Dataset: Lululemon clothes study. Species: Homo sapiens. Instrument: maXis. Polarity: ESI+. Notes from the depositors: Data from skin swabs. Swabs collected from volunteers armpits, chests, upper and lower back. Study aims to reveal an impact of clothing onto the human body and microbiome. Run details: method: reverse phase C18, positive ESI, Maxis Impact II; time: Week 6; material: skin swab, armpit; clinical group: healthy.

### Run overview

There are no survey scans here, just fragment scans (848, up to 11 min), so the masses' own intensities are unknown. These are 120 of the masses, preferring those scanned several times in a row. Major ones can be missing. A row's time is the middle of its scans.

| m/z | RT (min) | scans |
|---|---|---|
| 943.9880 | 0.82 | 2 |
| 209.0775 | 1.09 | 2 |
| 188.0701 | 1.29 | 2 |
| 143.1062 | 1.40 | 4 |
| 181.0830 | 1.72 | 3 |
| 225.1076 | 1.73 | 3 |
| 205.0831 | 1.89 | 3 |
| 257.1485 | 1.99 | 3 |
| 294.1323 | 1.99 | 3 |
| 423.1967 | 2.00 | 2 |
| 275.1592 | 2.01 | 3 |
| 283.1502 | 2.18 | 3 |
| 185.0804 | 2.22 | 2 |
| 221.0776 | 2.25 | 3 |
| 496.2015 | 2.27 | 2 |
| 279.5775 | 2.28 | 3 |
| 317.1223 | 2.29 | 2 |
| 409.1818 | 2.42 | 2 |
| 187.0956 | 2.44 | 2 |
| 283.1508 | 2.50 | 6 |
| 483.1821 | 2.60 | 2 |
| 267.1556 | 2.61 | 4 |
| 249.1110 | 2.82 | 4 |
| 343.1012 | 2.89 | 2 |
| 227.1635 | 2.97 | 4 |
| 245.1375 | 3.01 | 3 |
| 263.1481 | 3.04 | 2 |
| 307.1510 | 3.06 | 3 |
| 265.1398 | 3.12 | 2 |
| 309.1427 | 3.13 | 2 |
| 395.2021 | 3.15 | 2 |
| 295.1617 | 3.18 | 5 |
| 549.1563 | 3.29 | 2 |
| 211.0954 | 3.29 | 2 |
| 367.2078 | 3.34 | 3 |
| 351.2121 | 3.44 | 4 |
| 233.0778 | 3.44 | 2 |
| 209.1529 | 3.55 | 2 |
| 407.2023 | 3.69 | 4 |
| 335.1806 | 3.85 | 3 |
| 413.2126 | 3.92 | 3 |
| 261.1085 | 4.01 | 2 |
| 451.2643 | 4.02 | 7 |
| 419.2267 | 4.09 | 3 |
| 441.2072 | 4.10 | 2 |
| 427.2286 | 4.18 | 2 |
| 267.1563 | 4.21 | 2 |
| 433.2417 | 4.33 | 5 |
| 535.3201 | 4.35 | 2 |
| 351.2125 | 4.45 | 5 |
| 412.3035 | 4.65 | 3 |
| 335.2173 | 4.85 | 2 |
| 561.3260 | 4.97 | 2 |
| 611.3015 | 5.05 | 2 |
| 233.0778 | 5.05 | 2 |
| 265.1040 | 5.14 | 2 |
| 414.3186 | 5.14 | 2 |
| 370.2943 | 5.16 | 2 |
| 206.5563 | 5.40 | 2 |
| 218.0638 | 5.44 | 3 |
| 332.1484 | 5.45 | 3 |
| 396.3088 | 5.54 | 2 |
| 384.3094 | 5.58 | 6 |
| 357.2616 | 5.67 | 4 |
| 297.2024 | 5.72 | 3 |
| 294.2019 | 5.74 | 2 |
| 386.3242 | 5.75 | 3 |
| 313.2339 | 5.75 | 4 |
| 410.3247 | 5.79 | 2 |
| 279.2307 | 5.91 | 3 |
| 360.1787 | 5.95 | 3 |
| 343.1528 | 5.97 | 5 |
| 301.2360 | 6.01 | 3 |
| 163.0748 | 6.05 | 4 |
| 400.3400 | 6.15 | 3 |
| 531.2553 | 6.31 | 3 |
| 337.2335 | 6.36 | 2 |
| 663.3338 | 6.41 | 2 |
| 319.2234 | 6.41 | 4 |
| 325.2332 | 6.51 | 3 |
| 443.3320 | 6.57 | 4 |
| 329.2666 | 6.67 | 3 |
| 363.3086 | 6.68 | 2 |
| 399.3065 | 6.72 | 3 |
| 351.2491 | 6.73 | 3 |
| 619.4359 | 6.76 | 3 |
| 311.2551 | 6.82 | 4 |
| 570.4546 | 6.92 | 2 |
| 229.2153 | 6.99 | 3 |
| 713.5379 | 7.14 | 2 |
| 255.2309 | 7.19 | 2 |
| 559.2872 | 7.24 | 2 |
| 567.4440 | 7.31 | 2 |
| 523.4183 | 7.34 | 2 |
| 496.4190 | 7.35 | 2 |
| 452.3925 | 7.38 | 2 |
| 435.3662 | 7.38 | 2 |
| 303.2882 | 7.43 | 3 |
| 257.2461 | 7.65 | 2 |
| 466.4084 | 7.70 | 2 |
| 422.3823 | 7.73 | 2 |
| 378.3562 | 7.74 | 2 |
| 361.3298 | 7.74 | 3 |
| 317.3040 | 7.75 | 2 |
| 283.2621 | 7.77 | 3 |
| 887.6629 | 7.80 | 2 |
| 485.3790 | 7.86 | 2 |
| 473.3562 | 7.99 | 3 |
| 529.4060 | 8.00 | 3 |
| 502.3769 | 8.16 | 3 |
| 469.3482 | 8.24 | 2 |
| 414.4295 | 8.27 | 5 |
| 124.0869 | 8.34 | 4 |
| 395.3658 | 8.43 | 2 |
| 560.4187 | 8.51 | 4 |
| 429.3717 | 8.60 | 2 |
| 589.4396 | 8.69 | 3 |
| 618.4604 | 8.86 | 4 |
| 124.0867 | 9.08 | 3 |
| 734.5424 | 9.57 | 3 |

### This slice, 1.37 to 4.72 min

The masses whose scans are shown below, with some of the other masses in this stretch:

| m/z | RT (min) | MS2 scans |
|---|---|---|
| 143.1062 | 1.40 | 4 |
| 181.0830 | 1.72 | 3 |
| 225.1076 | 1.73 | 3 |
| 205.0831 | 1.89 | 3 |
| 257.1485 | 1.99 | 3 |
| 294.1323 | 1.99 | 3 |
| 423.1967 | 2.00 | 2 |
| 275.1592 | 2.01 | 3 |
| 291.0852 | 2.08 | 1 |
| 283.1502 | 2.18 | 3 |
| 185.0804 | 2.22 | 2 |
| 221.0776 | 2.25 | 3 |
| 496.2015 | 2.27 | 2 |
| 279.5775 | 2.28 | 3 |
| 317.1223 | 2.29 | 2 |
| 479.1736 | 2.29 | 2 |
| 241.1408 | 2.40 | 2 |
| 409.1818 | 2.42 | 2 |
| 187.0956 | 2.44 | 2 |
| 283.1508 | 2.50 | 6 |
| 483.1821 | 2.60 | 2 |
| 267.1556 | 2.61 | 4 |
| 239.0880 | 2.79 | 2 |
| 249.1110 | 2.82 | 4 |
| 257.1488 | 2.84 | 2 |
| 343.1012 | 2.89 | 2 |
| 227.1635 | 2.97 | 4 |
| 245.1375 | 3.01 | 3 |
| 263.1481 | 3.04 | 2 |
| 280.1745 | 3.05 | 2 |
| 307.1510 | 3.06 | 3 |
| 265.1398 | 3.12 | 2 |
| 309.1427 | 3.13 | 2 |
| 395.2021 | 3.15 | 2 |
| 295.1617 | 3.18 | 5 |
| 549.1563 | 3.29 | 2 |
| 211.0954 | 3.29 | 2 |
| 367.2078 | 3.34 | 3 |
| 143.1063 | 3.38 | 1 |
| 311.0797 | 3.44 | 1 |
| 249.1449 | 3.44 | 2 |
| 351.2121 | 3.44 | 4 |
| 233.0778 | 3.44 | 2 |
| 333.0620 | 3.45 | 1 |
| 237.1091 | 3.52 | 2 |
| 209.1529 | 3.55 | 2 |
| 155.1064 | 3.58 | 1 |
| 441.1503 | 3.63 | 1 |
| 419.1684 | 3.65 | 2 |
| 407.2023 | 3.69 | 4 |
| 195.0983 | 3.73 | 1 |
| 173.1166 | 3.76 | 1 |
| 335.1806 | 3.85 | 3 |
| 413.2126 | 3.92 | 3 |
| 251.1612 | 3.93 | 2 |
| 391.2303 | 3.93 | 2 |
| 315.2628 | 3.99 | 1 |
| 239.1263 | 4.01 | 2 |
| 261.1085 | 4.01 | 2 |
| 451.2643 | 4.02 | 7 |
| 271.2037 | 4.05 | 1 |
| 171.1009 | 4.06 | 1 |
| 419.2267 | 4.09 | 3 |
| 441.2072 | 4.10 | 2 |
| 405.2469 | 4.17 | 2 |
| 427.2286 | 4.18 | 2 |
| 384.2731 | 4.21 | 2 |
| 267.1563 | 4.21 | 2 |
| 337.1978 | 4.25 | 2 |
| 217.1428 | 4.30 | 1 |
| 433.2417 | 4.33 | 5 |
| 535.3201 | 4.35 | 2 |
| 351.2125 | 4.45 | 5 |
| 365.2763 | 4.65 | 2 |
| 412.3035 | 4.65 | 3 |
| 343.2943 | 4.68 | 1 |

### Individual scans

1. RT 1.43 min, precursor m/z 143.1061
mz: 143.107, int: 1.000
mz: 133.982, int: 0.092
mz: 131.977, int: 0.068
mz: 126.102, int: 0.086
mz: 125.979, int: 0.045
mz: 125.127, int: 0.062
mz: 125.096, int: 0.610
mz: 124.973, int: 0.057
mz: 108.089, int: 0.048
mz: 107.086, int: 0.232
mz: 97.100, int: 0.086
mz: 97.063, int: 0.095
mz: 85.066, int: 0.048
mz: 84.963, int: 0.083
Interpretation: Likely formula C8H14O2 ([M+H]+, ion C8H15O2+).
Assigned peaks: 85.066 = C5H9O+ (loss of C3H6O); 97.063 = C6H9O+ (loss of C2H6O); 97.100 = C7H13+ (loss of CH2O2); 107.086 = C8H11+ (loss of 2 H2O); 125.096 = C8H13O+ (loss of H2O); 143.107 = C8H15O2+ precursor
Ranked candidates for C8H14O2 [M+H]+: CCCC1CCCC(=O)O1, p=0.38; gamma-Octanolactone, CCCCC1CCC(=O)O1, p=0.09; 6,7-dimethyloxepan-2-one, CC1CCCC(=O)OC1C, p=0.05; other, p=0.48

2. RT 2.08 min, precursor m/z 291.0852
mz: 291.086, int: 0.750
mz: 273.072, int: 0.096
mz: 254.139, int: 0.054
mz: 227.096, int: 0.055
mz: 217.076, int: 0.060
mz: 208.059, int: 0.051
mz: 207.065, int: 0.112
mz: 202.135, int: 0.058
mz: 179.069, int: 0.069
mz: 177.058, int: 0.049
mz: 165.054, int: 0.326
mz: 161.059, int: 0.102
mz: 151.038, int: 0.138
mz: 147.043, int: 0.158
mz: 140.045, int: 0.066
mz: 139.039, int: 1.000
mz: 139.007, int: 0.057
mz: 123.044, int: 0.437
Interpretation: [M+H]+ of C15H14O6. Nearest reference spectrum epicatechin, Oc1cc(O)c2c(c1)OC(c1ccc(O)c(O)c1)C(O)C2; the fit is partial, so an isomer is as likely. Alternative with the same formula: 3`,4,4`,5,7-Pentahydroxyflavan (Oc1cc(O)c2c(c1)OC(c1ccc(O)c(O)c1)CC2O).
Assigned peaks: 123.044 = C7H7O2+; 139.039 = C7H7O3+; 147.043 = C9H7O2+; 151.038 = C8H7O3+; 161.059 = C10H9O2+; 165.054 = C9H9O3+; 179.069 = C10H11O3+; 207.065 = C11H11O4+ (loss of C4H4O2); 291.086 = C15H15O6+ precursor

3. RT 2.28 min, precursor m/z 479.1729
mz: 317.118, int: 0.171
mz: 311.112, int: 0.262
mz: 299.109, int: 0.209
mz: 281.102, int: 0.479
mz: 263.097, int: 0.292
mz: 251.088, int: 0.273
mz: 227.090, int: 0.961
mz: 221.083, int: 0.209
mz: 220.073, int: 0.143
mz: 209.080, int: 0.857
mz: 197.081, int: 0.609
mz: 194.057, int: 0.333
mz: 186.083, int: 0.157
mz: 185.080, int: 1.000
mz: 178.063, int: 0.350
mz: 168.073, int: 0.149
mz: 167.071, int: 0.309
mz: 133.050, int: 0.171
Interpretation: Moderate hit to Kelampayoside A, COc1cc(OC2OC(COC3OCC(O)(CO)C3O)C(O)C(O)C2O)cc(OC)c1OC; C20H30O13 as [M+H]+. The formula is firmer than the structure.
Assigned peaks: 133.050 = C5H9O4+; 167.071 = C9H11O3+; 185.080 = C9H13O4+; 197.081 = C10H13O4+; 209.080 = C11H13O4+; 221.083 = C12H13O4+; 227.090 = C11H15O5+; 281.102 = C14H17O6+; 311.112 = C15H19O7+

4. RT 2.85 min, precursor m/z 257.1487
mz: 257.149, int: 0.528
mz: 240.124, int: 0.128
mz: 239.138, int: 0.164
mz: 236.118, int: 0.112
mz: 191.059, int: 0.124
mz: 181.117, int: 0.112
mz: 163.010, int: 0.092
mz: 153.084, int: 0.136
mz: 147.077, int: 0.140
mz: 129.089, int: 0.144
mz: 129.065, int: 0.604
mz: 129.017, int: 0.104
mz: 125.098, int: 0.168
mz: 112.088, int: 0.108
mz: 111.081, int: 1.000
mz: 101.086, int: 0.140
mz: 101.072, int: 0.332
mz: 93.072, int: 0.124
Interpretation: Tentative composition C12H21N2O4+.
Assigned peaks: 101.072 = C4H9N2O+; 111.081 = C7H11O+; 125.098 = C8H13O+; 129.017 = C5H5O4+; 129.065 = C5H9N2O2+; 129.089 = C7H13O2+; 147.077 = C5H11N2O3+; 181.117 = C6H17N2O4+ (loss of C6H4); 239.138 = C12H19N2O3+ (loss of H2O); 240.124 = C12H18NO4+ (loss of NH3); 257.149 = C12H21N2O4+ precursor

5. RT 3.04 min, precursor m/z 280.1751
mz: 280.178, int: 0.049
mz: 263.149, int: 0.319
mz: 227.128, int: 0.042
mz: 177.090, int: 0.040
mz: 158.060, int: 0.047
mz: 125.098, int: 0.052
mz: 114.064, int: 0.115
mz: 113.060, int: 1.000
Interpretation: Likely formula C12H22O6 ([M+NH4]+, ion C12H26NO6+).
Assigned peaks: 113.060 = C6H9O2+; 125.098 = C8H13O+; 177.090 = C11H13O2+; 227.128 = C12H19O4+ (loss of 2 H2O + NH3); 263.149 = C12H23O6+ (loss of NH3); 280.178 = C12H26NO6+ precursor
Ranked candidates for C12H22O6 [M+NH4]+: C=C(C)C(=O)OCCOCCOCCOCCO, p=0.15; CC=CC(=O)OCCOCCOCCOCCO, p=0.08; O=C(OCCOCCOCCOCCO)C1CC1 (in silico), p=0.05; CC(=O)CCCC(=O)OCCOCCOCCO (in silico), p=0.03; other, p=0.69

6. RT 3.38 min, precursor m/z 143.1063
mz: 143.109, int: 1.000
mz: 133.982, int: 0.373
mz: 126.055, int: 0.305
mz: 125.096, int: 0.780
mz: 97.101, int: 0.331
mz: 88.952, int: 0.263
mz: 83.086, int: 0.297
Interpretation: Likely formula C8H14O2 ([M+H]+, ion C8H15O2+).
Assigned peaks: 83.086 = C6H11+ (loss of C2H4O2); 97.101 = C7H13+ (loss of CH2O2); 125.096 = C8H13O+ (loss of H2O); 143.109 = C8H15O2+ precursor
Ranked candidates for C8H14O2 [M+H]+: gamma-Octanolactone, CCCCC1CCC(=O)O1, p=0.11; CCCC1CCCC(=O)O1, p=0.08; other, p=0.81

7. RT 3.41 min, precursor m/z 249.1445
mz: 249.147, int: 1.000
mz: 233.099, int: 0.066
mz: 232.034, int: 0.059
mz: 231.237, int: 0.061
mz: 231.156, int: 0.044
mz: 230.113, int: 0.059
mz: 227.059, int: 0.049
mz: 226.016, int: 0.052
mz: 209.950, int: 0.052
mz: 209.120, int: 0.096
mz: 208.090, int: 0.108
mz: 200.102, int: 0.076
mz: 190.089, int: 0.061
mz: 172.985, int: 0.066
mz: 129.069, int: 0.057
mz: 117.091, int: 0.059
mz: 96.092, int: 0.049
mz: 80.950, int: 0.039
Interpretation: Tentative composition C13H22NaO3+. Another ion of the same compound would help confirm this.

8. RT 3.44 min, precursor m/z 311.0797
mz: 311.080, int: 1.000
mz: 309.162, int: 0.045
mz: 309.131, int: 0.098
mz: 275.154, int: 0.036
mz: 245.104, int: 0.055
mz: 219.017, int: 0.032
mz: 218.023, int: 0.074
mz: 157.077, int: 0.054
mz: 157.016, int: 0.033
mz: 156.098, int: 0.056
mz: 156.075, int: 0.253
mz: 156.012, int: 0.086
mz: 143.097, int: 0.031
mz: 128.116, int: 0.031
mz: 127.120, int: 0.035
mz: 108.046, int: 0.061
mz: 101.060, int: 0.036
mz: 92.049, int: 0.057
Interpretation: Tentatively Sulfadimethoxine, COc1cc(NS(=O)(=O)c2ccc(N)cc2)nc(OC)n1 (C12H14N4O4S, [M+H]+). Likely class: Benzene and substituted derivatives.
Assigned peaks: 92.049 = C6H6N+; 101.060 = C5H9O2+; 156.012 = C6H6NO2S+; 156.075 = C6H10N3O2+; 218.023 = C6H8N3O4S+ (loss of C6H7N); 245.104 = C12H13N4O2+ (loss of H2O2S); 311.080 = C12H15N4O4S+ precursor
Ranked candidates for C12H14N4O4S [M+H]+: Sulfadimethoxine, COc1cc(NS(=O)(=O)c2ccc(N)cc2)nc(OC)n1, p=0.57; sulphamoprine, COc1cc(OC)nc(NS(=O)(=O)c2ccc(N)cc2)n1, p=0.13; Sulfadoxine, COc1ncnc(NS(=O)(=O)c2ccc(N)cc2)c1OC, p=0.06; COc1cc(NS(=O)(=O)c2ccc(N)cc2)nc(CO)n1 (in silico), p=0.03; other, p=0.21

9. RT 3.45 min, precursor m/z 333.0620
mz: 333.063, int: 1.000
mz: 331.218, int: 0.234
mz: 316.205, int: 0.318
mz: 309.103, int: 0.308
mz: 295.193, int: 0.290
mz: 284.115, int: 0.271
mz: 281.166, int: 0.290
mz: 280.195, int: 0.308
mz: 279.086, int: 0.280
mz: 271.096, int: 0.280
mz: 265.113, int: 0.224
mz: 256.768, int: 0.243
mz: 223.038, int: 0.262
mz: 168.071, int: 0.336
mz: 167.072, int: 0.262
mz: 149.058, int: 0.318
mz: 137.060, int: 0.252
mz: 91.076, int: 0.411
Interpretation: Appears at about the same time as scan 8, and together they fit one molecule, C12H14N4O4S, as [M+H]+ there and [M+Na]+ here. The ion is then C12H14N4NaO4S+.

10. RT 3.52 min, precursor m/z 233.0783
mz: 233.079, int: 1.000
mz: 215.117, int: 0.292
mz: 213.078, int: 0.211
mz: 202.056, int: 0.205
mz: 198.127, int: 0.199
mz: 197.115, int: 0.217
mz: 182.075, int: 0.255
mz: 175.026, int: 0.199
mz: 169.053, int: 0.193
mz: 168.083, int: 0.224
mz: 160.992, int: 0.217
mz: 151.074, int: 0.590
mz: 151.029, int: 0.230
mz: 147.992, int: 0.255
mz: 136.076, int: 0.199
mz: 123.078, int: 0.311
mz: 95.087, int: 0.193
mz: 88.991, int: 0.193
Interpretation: Tentative composition C11H14NaO4+. Another ion of the same compound would help confirm this. Some main peaks are unassigned, so the spectrum may be mixed.

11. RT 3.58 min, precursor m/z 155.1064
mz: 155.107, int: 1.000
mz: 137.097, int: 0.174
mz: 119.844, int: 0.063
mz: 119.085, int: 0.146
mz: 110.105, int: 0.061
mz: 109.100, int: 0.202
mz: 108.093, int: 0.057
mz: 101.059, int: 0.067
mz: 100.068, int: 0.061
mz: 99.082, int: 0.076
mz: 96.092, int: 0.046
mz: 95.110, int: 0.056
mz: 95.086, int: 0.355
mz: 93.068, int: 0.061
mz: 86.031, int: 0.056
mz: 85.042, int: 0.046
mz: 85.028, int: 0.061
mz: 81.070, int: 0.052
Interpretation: Ion formula C9H15O2+; adduct and structure open.
Assigned peaks: 81.070 = C6H9+ (loss of C3H6O2); 85.028 = C4H5O2+ (loss of C5H10); 93.068 = C7H9+ (loss of C2H6O2); 95.086 = C7H11+ (loss of C2H4O2); 99.082 = C6H11O+ (loss of C3H4O); 101.059 = C5H9O2+ (loss of C4H6); 109.100 = C8H13+ (loss of CH2O2); 119.085 = C9H11+ (loss of 2 H2O); 137.097 = C9H13O+ (loss of H2O); 155.107 = C9H15O2+ precursor

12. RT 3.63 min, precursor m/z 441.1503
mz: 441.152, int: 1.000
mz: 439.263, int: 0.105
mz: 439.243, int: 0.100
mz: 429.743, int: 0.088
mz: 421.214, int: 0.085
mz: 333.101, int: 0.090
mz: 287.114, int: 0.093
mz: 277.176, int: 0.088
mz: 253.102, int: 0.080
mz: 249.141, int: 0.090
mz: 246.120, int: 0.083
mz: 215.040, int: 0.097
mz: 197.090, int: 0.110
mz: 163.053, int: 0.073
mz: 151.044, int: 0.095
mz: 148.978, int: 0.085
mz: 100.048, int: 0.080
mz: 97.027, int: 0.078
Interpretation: Tentative composition C22H26NaO8+. Another ion of the same compound would help confirm this.

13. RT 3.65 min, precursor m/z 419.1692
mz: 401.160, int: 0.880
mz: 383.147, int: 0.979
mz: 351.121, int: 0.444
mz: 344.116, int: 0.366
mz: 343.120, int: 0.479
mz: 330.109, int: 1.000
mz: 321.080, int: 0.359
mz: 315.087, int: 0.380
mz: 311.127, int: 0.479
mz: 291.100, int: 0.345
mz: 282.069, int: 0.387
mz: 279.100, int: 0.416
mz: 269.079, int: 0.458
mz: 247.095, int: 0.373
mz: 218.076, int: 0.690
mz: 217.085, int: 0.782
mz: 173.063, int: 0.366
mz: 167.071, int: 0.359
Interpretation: Likely syringaresinol, COc1cc(C2OCC3C(c4cc(OC)c(O)c(OC)c4)OCC23)cc(OC)c1O or a close isomer (C22H26O8, [M+H]+).
Assigned peaks: 167.071 = C9H11O3+; 217.085 = C13H13O3+; 247.095 = C14H15O4+; 269.079 = C16H13O4+; 291.100 = C19H15O3+; 311.127 = C19H19O4+; 315.087 = C17H15O6+; 321.080 = C19H13O5+; 343.120 = C19H19O6+ (loss of C3H8O2); 351.121 = C21H19O5+; 383.147 = C22H23O6+ (loss of 2 H2O); 401.160 = C22H25O7+ (loss of H2O)
Ranked candidates for C22H26O8 [M+H]+: syringaresinol, COc1cc(C2OCC3C(c4cc(OC)c(O)c(OC)c4)OCC23)cc(OC)c1O, p=0.21; other, p=0.79

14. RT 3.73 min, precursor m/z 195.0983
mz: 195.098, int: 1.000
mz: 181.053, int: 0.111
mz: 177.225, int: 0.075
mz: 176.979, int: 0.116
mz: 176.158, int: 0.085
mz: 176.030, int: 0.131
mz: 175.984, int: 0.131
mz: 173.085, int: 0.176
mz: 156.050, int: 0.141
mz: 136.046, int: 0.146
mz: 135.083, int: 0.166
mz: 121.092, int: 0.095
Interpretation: Tentative composition C9H16NaO3+. This scan alone may not settle the call.

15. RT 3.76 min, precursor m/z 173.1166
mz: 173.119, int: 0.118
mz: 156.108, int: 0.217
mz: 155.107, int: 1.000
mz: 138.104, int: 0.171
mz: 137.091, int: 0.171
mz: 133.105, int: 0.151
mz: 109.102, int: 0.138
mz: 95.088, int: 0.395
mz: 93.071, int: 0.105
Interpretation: Likely formula C9H16O3 ([M+H]+, ion C9H17O3+).
Assigned peaks: 93.071 = C7H9+; 109.102 = C8H13+ (loss of CH2O2 + H2O); 155.107 = C9H15O2+ (loss of H2O); 173.119 = C9H17O3+ precursor
Ranked candidates for C9H16O3 [M+H]+: Hexacyclonate, O=C(O)CC1(CO)CCCCC1, p=0.25; 6-(2-hydroxybutyl)oxan-2-one, CCC(O)CC1CCCC(=O)O1, p=0.09; FA 9:1+1O, O=CCCCCCCCC(=O)O, p=0.08; 8-oxo-nonanoic acid, CC(=O)CCCCCCC(=O)O, p=0.07; other, p=0.51

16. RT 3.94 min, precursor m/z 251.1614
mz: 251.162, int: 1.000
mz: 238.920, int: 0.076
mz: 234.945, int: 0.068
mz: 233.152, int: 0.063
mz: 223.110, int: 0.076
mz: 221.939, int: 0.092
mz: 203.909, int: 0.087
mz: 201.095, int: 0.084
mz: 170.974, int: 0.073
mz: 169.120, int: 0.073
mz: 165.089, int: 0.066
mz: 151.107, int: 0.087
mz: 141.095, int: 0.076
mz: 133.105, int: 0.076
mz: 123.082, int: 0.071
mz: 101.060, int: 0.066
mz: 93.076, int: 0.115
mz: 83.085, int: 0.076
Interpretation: Tentative composition C15H23O3+. This scan alone may not settle the call.

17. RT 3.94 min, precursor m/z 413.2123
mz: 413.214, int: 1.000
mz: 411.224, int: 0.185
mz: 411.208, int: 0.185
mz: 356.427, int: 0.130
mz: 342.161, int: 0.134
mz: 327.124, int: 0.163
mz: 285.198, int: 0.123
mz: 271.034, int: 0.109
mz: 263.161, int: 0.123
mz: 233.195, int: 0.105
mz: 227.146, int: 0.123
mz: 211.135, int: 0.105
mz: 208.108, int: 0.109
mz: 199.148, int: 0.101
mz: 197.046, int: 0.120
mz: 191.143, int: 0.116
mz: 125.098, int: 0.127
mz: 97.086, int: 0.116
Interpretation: Tentative composition C19H34NaO8+. Another ion of the same compound would help confirm this.

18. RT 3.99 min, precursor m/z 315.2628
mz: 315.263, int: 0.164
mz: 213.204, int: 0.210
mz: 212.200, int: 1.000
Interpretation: Ion formula C17H35N2O3+; adduct and structure open. This scan alone may not settle the call.
Assigned peaks: 212.200 = C13H26NO+; 315.263 = C17H35N2O3+ precursor
Ranked candidates for C17H34N2O3 [M+H]+: 2-[3-(decanoylamino)propyl-dimethylazaniumyl]acetate, CCCCCCCCCC(=O)NCCC[N+](C)(C)CC(=O)[O-], p=0.48; other, p=0.52

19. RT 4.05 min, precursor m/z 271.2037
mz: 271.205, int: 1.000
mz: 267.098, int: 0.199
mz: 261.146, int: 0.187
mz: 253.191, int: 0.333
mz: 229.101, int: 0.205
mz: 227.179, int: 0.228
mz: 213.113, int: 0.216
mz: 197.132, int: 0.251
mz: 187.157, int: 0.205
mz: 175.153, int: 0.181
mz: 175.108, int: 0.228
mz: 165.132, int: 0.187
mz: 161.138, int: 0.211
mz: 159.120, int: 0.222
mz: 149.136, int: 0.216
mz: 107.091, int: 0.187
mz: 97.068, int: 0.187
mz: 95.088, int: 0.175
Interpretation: Tentative composition C19H27O+. This scan alone may not settle the call. Some main peaks are unassigned, so the spectrum may be mixed.

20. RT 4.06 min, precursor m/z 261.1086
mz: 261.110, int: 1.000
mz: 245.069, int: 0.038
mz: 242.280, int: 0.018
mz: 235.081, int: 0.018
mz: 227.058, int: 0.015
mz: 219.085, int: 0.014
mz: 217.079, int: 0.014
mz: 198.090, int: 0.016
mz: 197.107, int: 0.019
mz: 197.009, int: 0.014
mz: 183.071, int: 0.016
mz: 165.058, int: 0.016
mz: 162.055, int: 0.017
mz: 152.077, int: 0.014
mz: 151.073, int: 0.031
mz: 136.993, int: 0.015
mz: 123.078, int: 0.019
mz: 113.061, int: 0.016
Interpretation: Tentative composition C13H18NaO4+. Another ion of the same compound would help confirm this.

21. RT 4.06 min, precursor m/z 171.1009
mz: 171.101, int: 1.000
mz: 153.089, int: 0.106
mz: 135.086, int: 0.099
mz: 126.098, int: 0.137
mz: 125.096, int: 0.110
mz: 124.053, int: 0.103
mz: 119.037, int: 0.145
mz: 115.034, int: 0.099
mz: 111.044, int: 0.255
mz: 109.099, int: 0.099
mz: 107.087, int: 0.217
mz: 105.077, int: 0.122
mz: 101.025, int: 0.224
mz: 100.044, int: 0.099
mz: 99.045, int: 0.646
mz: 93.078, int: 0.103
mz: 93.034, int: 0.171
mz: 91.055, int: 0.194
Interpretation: Likely formula C9H14O3 ([M+H]+, ion C9H15O3+).
Assigned peaks: 91.055 = C7H7+; 93.034 = C6H5O+; 99.045 = C5H7O2+ (loss of C4H8O); 101.025 = C4H5O3+ (loss of C5H10); 107.087 = C8H11+ (loss of CH2O2 + H2O); 111.044 = C6H7O2+ (loss of C3H8O); 125.096 = C8H13O+ (loss of CH2O2); 153.089 = C9H13O2+ (loss of H2O); 171.101 = C9H15O3+ precursor
Ranked candidates for C9H14O3 [M+H]+: 5-methyl-3-(2-oxobutyl)-dihydrofuran-2-one, CCC(=O)CC1CC(C)OC1=O, p=0.14; 6-hydroxy-2,6-dimethylhepta-2,4-dienoic acid, CC(=CC=CC(C)(C)O)C(=O)O, p=0.04; other, p=0.82

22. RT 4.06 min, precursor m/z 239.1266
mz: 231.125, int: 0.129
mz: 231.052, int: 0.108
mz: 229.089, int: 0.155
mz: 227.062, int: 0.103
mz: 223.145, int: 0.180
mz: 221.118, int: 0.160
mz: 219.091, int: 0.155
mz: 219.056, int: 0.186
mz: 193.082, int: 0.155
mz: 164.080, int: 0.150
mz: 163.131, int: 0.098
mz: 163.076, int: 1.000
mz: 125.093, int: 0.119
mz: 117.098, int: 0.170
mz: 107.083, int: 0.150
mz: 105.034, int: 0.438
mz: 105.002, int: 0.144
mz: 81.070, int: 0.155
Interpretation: Likely formula C13H18O4 ([M+H]+, ion C13H19O4+).

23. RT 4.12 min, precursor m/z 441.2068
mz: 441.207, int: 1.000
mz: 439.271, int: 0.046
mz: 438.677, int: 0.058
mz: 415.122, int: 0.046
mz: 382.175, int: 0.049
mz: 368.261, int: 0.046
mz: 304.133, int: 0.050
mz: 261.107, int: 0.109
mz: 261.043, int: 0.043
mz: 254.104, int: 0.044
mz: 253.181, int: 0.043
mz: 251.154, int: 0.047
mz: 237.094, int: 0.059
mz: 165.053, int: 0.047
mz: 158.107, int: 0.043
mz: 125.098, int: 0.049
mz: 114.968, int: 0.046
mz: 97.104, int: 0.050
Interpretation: Tentative composition C20H34NaO9+. Another ion of the same compound would help confirm this.

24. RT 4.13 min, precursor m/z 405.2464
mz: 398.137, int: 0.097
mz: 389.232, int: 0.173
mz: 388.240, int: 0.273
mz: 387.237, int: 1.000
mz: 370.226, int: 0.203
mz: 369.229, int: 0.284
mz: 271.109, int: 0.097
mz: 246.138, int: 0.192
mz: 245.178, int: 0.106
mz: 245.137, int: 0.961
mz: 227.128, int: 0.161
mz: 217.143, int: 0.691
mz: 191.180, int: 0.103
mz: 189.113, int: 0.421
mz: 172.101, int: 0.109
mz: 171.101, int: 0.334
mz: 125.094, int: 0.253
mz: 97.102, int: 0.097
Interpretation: Tentative composition C20H37O8+.
Assigned peaks: 97.102 = C7H13+; 125.094 = C8H13O+; 171.101 = C9H15O3+; 189.113 = C9H17O4+; 191.180 = C14H23+; 217.143 = C11H21O4+; 227.128 = C12H19O4+; 245.137 = C12H21O5+; 245.178 = C13H25O4+; 369.229 = C20H33O6+ (loss of 2 H2O); 387.237 = C20H35O7+ (loss of H2O)

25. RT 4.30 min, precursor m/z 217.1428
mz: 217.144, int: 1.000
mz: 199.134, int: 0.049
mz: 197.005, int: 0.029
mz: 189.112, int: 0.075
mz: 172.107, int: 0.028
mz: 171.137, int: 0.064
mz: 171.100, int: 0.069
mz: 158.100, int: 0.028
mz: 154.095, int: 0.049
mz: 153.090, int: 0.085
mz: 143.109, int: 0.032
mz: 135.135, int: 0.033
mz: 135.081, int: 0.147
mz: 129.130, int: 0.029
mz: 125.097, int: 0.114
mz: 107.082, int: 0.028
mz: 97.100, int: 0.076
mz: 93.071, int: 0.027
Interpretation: Likely formula C11H20O4 ([M+H]+, ion C11H21O4+).
Assigned peaks: 93.071 = C7H9+; 97.100 = C7H13+; 125.097 = C8H13O+ (loss of C3H8O3); 135.081 = C9H11O+; 143.109 = C8H15O2+ (loss of C3H6O2); 153.090 = C9H13O2+; 171.100 = C9H15O3+ (loss of C2H6O); 171.137 = C10H19O2+ (loss of CH2O2); 189.112 = C9H17O4+ (loss of C2H4); 199.134 = C11H19O3+ (loss of H2O); 217.144 = C11H21O4+ precursor
Ranked candidates for C11H20O4 [M+H]+: azelaic acid monoethyl ester, CCOC(=O)CCCCCCCC(=O)O, p=0.44; other, p=0.56

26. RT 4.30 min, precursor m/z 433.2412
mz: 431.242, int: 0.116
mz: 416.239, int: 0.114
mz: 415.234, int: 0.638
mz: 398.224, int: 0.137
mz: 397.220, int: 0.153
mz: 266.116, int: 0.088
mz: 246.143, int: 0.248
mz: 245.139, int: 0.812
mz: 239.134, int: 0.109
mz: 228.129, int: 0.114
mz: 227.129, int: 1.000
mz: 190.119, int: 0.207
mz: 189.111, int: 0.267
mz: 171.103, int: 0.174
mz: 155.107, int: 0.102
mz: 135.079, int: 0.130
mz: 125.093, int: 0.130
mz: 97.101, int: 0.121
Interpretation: Tentative composition C21H37O9+.
Assigned peaks: 97.101 = C7H13+; 135.079 = C9H11O+; 155.107 = C9H15O2+; 171.103 = C9H15O3+; 189.111 = C9H17O4+; 227.129 = C12H19O4+; 245.139 = C12H21O5+; 397.220 = C21H33O7+ (loss of 2 H2O); 415.234 = C21H35O8+ (loss of H2O)

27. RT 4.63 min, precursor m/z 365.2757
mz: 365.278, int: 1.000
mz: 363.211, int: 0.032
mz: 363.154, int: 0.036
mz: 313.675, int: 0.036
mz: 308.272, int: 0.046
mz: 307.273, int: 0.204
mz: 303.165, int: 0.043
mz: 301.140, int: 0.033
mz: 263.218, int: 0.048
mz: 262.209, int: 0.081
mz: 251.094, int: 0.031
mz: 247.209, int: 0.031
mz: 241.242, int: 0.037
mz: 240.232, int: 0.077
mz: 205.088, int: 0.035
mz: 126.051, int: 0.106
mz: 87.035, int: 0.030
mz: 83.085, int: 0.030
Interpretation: Tentatively Lauramidopropyl betaine, CCCCCCCCCCCC(=O)NCCC[N+](C)(C)CC(=O)[O-] or a related isomer (C19H38N2O3, [M+Na]+).

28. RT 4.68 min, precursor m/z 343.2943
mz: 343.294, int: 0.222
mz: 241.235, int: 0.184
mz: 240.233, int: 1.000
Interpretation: Appears at about the same time as scan 27, and the two masses fit one molecule, C19H38N2O3, as [M+Na]+ there and [M+H]+ here. So this ion is probably C19H39N2O3+.
Assigned peaks: 240.233 = C15H30NO+; 343.294 = C19H39N2O3+ precursor

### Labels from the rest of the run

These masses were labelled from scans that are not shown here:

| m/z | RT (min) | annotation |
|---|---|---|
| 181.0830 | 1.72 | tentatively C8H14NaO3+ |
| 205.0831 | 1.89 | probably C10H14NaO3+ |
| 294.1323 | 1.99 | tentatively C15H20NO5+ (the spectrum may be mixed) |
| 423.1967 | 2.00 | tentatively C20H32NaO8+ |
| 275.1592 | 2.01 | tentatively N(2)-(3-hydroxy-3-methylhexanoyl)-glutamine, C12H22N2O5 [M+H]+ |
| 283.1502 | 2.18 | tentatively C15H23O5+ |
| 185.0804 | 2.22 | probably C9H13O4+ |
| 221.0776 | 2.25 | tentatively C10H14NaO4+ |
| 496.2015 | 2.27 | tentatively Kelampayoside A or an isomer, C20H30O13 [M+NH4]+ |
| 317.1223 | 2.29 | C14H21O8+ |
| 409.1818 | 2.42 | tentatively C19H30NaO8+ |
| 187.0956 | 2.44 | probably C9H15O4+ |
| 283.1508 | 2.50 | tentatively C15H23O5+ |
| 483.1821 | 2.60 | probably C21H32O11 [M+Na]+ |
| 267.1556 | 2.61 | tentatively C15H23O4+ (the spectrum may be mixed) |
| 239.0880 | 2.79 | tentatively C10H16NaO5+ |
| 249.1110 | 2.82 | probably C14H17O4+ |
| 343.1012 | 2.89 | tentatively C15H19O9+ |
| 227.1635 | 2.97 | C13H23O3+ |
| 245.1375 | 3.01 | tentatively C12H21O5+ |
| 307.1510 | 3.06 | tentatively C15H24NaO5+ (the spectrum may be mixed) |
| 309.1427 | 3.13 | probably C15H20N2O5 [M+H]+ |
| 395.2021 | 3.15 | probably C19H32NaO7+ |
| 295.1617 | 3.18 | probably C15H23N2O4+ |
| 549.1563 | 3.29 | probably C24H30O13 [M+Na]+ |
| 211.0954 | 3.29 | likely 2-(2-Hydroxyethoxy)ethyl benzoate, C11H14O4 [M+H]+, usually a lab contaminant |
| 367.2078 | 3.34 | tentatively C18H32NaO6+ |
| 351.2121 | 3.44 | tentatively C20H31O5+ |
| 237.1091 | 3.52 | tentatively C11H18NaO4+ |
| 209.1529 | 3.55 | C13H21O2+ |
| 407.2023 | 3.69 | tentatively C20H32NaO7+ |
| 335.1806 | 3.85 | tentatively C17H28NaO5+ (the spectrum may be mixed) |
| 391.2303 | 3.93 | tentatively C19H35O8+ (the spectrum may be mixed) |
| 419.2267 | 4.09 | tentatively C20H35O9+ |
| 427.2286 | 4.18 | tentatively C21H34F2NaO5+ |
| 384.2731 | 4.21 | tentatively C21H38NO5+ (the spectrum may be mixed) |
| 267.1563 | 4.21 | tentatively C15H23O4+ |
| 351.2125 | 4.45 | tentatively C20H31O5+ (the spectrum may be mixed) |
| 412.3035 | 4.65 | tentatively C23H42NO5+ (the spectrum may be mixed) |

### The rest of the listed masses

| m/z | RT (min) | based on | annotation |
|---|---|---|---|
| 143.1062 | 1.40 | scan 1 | probably C8H14O2 [M+H]+ |
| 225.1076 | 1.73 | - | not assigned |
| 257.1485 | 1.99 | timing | probably [M+H-H2O]+ of the molecule that gives 275.1592 (tentatively N(2)-(3-hydroxy-3-methylhexanoyl)-glutamine) |
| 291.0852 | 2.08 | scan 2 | tentatively epicatechin or an isomer, C15H14O6 [M+H]+ |
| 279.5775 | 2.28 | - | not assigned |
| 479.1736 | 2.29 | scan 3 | tentatively Kelampayoside A or an isomer, C20H30O13 [M+H]+ |
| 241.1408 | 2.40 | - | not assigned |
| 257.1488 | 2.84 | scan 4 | tentatively C12H21N2O4+ |
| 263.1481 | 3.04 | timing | probably [M+H]+ of the molecule that gives 280.1745 (C12H22O6) |
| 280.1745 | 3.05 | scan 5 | probably C12H22O6 [M+NH4]+ |
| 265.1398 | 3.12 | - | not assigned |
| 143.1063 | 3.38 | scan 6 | probably C8H14O2 [M+H]+ |
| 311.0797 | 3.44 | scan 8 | tentatively Sulfadimethoxine, C12H14N4O4S [M+H]+, often an added standard |
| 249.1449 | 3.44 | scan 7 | tentatively C13H22NaO3+ |
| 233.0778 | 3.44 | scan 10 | tentatively C11H14NaO4+ (the spectrum may be mixed) |
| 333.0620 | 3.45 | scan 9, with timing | probably [M+Na]+ of the molecule that gives 311.0797 (tentatively Sulfadimethoxine), often an added standard |
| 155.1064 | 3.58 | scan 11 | C9H15O2+ |
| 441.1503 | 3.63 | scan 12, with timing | probably [M+Na]+ of the molecule that gives 419.1684 (likely syringaresinol or an isomer) |
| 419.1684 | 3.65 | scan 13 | likely syringaresinol or an isomer, C22H26O8 [M+H]+ |
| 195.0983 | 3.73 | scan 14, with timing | probably [M+Na]+ of the molecule that gives 173.1166 (C9H16O3) |
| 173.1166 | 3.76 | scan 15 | probably C9H16O3 [M+H]+ |
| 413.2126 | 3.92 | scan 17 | tentatively C19H34NaO8+ |
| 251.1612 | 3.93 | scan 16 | tentatively C15H23O3+ |
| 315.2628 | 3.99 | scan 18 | probably C17H35N2O3+ |
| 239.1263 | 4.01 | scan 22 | probably C13H18O4 [M+H]+ |
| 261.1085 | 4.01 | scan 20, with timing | probably [M+Na]+ of the molecule that gives 239.1263 (C13H18O4) |
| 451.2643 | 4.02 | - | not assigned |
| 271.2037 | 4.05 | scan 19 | tentatively C19H27O+ (the spectrum may be mixed) |
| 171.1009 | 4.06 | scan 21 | probably C9H14O3 [M+H]+ |
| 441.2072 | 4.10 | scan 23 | tentatively C20H34NaO9+ |
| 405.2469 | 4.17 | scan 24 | tentatively C20H37O8+ |
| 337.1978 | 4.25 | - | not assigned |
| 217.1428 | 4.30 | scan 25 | probably C11H20O4 [M+H]+ |
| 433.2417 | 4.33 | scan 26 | tentatively C21H37O9+ |
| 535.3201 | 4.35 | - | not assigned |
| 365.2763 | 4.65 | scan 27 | tentatively Lauramidopropyl betaine or an isomer, C19H38N2O3 [M+Na]+, usually a lab contaminant |
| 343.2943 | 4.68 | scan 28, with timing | probably [M+H]+ of the molecule that gives 365.2763 (tentatively Lauramidopropyl betaine or an isomer), usually a lab contaminant |

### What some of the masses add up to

- At 2.01 min, 2 masses probably come from one molecule, tentatively N(2)-(3-hydroxy-3-methylhexanoyl)-glutamine (C12H22N2O5): 275.1592 [M+H]+ and 257.1485 [M+H-H2O]+.
- At 3.05 min, 2 masses probably come from one molecule, C12H22O6: 280.1745 [M+NH4]+ and 263.1481 [M+H]+.
- At 3.44 min, 2 masses probably come from one molecule, tentatively Sulfadimethoxine (C12H14N4O4S), often an added standard: 311.0797 [M+H]+ and 333.0620 [M+Na]+.
- At 3.65 min, 2 masses probably come from one molecule, likely syringaresinol or an isomer (C22H26O8): 419.1684 [M+H]+ and 441.1503 [M+Na]+.
- At 3.76 min, 2 masses probably come from one molecule, C9H16O3: 173.1166 [M+H]+ and 195.0983 [M+Na]+.
- At 4.01 min, 2 masses probably come from one molecule, C13H18O4: 239.1263 [M+H]+ and 261.1085 [M+Na]+.
- At 4.65 min, 2 masses probably come from one molecule, tentatively Lauramidopropyl betaine or an isomer (C19H38N2O3), usually a lab contaminant: 365.2763 [M+Na]+ and 343.2943 [M+H]+.